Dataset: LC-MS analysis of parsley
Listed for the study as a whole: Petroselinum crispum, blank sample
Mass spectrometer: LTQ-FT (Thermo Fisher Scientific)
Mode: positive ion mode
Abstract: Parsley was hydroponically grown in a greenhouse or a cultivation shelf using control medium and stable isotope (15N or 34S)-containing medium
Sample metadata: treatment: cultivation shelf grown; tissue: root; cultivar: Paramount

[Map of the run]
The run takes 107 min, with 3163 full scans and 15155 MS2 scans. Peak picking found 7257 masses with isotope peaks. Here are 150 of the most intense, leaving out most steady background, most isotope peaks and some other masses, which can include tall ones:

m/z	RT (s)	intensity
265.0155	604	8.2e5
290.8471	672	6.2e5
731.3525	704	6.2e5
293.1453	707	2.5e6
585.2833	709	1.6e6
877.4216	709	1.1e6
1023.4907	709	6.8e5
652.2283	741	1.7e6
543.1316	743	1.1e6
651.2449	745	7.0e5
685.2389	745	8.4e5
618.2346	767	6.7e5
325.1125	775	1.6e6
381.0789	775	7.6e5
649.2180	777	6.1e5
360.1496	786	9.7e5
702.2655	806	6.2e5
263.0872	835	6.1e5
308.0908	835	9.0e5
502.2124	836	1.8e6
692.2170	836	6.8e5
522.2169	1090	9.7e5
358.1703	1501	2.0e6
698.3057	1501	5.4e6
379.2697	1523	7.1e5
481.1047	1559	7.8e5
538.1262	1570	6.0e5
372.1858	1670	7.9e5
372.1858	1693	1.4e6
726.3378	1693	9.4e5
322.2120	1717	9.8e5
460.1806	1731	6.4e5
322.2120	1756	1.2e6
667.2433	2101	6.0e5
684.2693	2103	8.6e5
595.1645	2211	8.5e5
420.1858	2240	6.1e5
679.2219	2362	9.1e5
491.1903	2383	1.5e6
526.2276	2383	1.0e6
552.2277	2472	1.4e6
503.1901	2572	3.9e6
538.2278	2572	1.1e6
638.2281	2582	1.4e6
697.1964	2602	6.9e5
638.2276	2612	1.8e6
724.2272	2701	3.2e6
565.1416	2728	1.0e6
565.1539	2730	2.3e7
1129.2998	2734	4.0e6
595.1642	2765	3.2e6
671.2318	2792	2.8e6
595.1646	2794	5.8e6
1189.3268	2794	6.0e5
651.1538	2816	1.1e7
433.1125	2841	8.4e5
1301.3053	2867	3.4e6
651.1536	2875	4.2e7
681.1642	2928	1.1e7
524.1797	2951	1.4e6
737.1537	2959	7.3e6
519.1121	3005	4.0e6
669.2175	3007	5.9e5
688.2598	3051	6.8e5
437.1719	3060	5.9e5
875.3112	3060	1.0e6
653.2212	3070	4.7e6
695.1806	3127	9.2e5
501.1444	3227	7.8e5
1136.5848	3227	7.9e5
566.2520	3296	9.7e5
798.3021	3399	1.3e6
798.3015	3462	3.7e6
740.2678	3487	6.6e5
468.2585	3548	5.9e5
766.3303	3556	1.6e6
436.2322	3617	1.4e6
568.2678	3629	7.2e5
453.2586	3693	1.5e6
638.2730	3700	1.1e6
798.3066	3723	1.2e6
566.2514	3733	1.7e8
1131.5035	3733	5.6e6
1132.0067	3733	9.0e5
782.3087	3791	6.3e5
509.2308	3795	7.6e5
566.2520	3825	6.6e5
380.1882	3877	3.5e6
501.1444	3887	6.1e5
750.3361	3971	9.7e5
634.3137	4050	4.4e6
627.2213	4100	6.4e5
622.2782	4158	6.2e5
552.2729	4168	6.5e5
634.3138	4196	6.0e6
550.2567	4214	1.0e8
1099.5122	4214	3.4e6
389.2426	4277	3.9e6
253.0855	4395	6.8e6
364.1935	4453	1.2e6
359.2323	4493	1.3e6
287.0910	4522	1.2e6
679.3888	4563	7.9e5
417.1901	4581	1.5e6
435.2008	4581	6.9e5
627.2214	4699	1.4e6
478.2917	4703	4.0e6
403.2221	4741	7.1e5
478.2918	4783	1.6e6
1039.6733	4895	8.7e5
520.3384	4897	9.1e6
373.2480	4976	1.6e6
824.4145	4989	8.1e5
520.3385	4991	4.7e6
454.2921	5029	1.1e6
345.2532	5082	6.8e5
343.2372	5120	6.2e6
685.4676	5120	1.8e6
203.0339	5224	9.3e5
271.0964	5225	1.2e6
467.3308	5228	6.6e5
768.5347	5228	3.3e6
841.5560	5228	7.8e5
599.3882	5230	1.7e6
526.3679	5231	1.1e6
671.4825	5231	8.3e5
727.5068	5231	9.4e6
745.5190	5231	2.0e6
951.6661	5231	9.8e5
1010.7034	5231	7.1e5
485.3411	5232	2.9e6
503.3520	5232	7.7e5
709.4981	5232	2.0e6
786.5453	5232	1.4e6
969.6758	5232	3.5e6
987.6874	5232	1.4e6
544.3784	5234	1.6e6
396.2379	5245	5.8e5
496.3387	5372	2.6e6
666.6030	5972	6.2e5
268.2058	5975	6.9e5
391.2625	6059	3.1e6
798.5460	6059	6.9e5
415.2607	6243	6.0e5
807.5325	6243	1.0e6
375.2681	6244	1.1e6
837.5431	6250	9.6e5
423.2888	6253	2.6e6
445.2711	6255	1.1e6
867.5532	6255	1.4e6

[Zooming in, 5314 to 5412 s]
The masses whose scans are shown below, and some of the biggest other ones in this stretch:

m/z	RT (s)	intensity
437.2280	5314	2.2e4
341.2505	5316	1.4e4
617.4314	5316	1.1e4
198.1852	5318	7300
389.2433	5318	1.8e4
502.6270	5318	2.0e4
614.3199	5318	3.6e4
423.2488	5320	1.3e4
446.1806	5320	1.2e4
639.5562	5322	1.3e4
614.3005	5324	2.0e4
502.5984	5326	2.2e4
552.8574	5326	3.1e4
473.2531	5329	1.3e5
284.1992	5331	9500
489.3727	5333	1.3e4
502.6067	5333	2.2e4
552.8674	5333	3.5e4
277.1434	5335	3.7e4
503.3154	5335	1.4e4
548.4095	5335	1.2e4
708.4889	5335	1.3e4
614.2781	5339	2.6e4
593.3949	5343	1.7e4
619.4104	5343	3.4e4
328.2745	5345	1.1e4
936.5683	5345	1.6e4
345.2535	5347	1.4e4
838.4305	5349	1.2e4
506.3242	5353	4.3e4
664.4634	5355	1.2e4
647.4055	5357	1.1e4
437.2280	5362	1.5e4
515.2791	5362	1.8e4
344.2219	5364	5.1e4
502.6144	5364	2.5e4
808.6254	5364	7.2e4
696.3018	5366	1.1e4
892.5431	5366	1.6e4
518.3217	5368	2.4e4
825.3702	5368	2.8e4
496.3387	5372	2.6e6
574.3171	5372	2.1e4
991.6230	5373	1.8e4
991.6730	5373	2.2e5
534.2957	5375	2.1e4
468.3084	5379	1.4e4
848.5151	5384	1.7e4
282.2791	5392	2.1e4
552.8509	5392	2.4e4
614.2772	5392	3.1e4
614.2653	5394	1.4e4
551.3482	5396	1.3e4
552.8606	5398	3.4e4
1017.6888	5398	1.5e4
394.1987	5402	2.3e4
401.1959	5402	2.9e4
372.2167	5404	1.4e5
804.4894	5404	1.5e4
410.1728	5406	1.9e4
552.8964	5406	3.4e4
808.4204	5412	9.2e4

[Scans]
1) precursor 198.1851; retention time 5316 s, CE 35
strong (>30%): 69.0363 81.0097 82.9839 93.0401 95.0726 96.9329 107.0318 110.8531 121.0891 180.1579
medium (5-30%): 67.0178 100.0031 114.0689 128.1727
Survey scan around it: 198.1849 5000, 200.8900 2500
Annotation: Tentative composition C12H24NO+. Much of the strong signal is not assigned to this ion.

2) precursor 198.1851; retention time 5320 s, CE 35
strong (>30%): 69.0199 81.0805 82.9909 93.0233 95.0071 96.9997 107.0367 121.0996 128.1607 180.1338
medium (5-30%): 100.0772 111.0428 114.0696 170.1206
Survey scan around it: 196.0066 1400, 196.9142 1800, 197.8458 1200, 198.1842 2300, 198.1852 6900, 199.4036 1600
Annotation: Tentative composition C12H24NO+. Much of the strong signal is not assigned to this ion.

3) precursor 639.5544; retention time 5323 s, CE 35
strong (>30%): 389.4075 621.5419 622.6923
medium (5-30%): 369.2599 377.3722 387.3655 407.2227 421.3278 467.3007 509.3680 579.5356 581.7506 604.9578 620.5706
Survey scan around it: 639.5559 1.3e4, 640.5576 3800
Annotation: Tentative composition C39H75O6+. Much of the strong signal is not assigned to this ion.

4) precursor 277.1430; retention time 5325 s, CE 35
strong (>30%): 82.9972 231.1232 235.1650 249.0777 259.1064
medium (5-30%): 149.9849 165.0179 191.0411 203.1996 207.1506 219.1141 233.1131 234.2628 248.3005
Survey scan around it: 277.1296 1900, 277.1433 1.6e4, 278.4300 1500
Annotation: Tentative composition C16H21O4+. This spectrum alone may not be enough to confirm it. Much of the strong signal is not assigned to this ion.

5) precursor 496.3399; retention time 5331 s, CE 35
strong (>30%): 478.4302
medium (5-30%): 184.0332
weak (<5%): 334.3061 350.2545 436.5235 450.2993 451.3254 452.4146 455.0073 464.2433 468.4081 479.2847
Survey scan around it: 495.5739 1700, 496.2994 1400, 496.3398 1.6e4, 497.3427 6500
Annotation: Tentative composition C24H51NO7P+. This scan alone may not settle the call. Much of the strong signal is not assigned to this ion.

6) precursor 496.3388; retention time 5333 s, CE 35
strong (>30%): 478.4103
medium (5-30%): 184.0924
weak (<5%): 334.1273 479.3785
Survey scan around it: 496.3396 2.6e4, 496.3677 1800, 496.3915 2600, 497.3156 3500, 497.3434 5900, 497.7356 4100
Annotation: Tentative composition C24H51NO7P+. This scan alone may not settle the call. Much of the strong signal is not assigned to this ion.

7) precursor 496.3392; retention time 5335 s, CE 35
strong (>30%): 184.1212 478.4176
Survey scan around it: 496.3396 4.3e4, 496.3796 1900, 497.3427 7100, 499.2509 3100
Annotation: Tentative composition C24H51NO7P+. This scan alone may not settle the call. Much of the strong signal is not assigned to this ion.

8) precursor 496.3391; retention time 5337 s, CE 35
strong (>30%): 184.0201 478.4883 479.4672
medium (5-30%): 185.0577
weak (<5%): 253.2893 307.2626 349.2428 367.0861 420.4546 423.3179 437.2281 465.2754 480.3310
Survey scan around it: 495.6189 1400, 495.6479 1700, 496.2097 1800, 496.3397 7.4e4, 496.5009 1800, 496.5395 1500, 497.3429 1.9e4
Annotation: Tentative composition C24H51NO7P+. This scan alone may not settle the call. Much of the strong signal is not assigned to this ion.

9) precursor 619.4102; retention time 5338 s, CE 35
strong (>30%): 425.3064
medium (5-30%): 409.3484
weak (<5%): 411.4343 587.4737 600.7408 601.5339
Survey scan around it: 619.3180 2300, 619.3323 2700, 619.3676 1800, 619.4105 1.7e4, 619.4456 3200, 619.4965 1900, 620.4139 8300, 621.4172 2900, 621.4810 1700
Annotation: Ranked ion formulas (unconfirmed): C38H55N2O5+ 0.38. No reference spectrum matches.

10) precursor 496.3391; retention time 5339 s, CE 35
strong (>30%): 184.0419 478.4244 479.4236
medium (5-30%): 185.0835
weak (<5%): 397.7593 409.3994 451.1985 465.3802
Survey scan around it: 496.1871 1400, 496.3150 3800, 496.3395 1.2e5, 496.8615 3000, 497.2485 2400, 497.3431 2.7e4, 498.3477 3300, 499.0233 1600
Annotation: Tentative composition C24H51NO7P+. This scan alone may not settle the call. Much of the strong signal is not assigned to this ion.

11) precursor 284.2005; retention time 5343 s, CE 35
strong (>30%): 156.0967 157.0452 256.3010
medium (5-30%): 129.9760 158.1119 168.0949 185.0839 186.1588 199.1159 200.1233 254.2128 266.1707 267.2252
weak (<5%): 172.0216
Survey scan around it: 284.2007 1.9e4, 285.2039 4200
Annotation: Tentative composition C19H26NO+. This scan alone may not settle the call. Much of the strong signal is not assigned to this ion.

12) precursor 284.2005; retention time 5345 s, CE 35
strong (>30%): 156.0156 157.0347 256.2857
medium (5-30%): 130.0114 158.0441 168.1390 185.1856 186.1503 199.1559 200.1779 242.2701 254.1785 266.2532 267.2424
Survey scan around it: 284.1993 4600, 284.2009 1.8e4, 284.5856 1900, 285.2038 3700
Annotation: Tentative composition C19H26NO+. This scan alone may not settle the call. Much of the strong signal is not assigned to this ion.

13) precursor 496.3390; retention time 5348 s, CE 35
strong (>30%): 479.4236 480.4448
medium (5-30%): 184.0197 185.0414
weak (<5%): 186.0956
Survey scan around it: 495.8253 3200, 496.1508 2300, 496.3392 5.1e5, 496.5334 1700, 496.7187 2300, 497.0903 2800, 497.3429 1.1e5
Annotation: Tentative composition C24H51NO7P+. This scan alone may not settle the call. Much of the strong signal is not assigned to this ion.

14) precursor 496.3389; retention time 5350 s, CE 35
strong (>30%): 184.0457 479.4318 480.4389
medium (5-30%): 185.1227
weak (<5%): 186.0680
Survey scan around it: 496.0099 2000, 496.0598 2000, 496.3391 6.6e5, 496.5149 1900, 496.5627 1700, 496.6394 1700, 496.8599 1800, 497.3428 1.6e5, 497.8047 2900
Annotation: Tentative composition C24H51NO7P+. This scan alone may not settle the call. Much of the strong signal is not assigned to this ion.

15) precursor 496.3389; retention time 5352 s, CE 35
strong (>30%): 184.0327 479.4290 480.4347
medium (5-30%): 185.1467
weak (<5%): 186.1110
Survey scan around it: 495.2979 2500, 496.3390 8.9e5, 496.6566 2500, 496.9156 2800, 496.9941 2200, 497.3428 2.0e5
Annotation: Tentative composition C24H51NO7P+. This scan alone may not settle the call. Much of the strong signal is not assigned to this ion.

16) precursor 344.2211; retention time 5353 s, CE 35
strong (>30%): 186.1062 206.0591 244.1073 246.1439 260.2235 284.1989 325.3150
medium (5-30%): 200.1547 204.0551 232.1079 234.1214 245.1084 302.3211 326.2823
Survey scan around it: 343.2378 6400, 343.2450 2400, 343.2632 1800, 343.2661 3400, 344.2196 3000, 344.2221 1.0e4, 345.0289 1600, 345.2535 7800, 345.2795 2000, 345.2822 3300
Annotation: Tentative composition C21H30NO3+. This scan alone may not settle the call. Much of the strong signal is not assigned to this ion.

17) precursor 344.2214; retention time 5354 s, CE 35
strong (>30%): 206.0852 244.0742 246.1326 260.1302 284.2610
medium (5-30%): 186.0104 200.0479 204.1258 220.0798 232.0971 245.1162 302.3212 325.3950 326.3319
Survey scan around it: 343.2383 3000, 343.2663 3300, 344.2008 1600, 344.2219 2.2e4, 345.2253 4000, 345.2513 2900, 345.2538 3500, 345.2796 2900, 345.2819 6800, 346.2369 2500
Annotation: Tentative composition C21H30NO3+. This scan alone may not settle the call. Much of the strong signal is not assigned to this ion.

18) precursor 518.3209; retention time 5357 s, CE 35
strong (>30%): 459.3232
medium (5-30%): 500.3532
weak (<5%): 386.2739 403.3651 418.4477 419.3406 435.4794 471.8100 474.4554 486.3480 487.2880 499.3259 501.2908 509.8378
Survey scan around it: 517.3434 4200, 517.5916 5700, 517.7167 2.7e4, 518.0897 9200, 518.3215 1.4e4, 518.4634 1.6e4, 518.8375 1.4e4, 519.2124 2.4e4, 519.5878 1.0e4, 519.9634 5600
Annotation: This mass peaks at the same time as that of scan 5, and together they fit one molecule, C24H50NO7P, as [M+H]+ there and [M+Na]+ here. The ion is then C24H50NNaO7P+.

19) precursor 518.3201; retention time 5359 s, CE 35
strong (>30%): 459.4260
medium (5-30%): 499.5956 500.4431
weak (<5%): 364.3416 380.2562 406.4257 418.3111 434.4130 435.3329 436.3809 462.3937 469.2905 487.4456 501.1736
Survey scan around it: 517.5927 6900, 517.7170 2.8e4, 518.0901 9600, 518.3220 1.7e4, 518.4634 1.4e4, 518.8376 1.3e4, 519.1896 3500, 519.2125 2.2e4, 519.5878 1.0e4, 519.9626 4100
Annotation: This mass peaks at the same time as that of scan 5, and the two masses fit one molecule, C24H50NO7P, as [M+H]+ there and [M+Na]+ here. That would make the ion C24H50NNaO7P+.

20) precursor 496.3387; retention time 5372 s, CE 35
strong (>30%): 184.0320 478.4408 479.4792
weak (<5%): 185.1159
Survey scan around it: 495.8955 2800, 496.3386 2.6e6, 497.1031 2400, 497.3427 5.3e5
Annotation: Tentative composition C24H51NO7P+. This scan alone may not settle the call. Much of the strong signal is not assigned to this ion.

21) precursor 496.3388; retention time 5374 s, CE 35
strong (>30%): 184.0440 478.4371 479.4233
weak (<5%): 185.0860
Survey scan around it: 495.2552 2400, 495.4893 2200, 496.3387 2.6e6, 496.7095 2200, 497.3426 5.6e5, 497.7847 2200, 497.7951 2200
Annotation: Tentative composition C24H51NO7P+. This scan alone may not settle the call. Much of the strong signal is not assigned to this ion.

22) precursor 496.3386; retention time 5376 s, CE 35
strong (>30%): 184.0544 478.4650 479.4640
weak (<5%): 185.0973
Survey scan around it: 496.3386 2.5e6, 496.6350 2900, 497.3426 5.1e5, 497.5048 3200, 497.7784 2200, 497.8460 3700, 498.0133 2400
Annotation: Tentative composition C24H51NO7P+. This scan alone may not settle the call. Much of the strong signal is not assigned to this ion.

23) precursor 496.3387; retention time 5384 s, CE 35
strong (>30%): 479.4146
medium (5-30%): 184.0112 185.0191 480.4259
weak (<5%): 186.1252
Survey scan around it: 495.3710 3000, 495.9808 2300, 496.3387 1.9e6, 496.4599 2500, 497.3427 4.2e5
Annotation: Tentative composition C24H51NO7P+. This scan alone may not settle the call. Much of the strong signal is not assigned to this ion.

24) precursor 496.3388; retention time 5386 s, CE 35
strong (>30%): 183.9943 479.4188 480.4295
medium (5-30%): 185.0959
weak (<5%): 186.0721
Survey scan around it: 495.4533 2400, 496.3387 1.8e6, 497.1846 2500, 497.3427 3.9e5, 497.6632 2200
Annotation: Tentative composition C24H51NO7P+. This scan alone may not settle the call. Much of the strong signal is not assigned to this ion.

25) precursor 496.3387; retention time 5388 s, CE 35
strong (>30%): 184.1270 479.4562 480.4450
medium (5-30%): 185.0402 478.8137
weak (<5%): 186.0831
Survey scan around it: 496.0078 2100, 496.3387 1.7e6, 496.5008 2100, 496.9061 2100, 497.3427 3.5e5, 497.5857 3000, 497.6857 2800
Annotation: Tentative composition C24H51NO7P+. This scan alone may not settle the call. Much of the strong signal is not assigned to this ion.

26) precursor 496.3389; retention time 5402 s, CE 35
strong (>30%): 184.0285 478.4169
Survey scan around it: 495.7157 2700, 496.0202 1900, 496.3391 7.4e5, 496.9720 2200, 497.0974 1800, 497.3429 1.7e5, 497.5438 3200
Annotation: Tentative composition C24H51NO7P+. This scan alone may not settle the call. Much of the strong signal is not assigned to this ion.

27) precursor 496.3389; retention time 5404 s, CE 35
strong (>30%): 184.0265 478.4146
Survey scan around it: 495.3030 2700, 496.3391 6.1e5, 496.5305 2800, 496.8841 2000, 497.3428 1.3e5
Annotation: Tentative composition C24H51NO7P+. This scan alone may not settle the call. Much of the strong signal is not assigned to this ion.

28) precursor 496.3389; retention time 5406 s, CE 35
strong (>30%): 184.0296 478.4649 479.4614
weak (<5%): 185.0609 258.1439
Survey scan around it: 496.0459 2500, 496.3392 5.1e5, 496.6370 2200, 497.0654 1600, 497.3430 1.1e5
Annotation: Tentative composition C24H51NO7P+. This scan alone may not settle the call. Much of the strong signal is not assigned to this ion.

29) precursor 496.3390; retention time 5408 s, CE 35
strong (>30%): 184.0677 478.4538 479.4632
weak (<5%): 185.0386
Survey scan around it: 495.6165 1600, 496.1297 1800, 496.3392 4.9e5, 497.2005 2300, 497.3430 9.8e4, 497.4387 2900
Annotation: Tentative composition C24H51NO7P+. Much of the strong signal is not assigned to this ion.

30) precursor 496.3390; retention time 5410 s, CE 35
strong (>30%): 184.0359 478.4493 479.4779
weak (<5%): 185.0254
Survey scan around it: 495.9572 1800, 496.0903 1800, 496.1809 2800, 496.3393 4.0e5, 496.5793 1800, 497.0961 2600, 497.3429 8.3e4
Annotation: Tentative composition C24H51NO7P+. This scan alone may not settle the call. Much of the strong signal is not assigned to this ion.

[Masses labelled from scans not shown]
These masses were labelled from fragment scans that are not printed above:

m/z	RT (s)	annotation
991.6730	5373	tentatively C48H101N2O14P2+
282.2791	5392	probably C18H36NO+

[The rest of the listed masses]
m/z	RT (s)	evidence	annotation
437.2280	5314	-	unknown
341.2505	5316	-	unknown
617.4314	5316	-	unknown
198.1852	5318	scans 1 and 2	tentatively C12H24NO+ (the spectrum may be mixed)
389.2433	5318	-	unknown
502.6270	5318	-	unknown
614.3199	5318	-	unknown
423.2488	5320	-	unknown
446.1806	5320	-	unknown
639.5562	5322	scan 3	tentatively C39H75O6+ (the spectrum may be mixed)
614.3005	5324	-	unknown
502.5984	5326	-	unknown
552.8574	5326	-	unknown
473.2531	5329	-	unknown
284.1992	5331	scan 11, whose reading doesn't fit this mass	unknown
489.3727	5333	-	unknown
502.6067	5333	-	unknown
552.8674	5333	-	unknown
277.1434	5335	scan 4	tentatively C16H21O4+ (the spectrum may be mixed)
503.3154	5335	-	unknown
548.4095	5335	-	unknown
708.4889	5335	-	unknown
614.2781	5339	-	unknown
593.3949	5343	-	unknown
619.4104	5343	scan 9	unknown
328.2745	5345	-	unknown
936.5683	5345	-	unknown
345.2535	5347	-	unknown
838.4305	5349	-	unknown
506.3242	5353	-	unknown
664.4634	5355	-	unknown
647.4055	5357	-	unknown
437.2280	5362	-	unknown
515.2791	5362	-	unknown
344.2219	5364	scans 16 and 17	tentatively C21H30NO3+ (the spectrum may be mixed)
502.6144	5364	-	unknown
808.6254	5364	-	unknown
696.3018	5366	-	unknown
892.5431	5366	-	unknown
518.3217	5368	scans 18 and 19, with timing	probably [M+Na]+ of the molecule that gives 496.3387 (tentatively C24H50NO7P)
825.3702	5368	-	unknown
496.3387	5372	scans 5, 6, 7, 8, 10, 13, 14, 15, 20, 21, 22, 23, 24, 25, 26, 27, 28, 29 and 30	tentatively C24H51NO7P+ (the spectrum may be mixed), which with 518.3217 and 534.2957 fits [M+H]+ of C24H50NO7P
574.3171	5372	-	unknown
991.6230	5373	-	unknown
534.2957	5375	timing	probably [M+K]+ of the molecule that gives 496.3387 (tentatively C24H50NO7P)
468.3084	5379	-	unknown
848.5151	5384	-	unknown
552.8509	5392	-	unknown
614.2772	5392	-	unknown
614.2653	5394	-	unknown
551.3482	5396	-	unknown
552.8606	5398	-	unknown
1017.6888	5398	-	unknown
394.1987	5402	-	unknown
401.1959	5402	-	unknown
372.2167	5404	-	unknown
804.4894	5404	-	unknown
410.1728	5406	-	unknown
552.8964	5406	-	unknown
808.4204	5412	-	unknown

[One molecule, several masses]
- At 5372 s, 3 masses probably come from one molecule, C24H50NO7P: 496.3387 [M+H]+, 518.3217 [M+Na]+ and 534.2957 [M+K]+.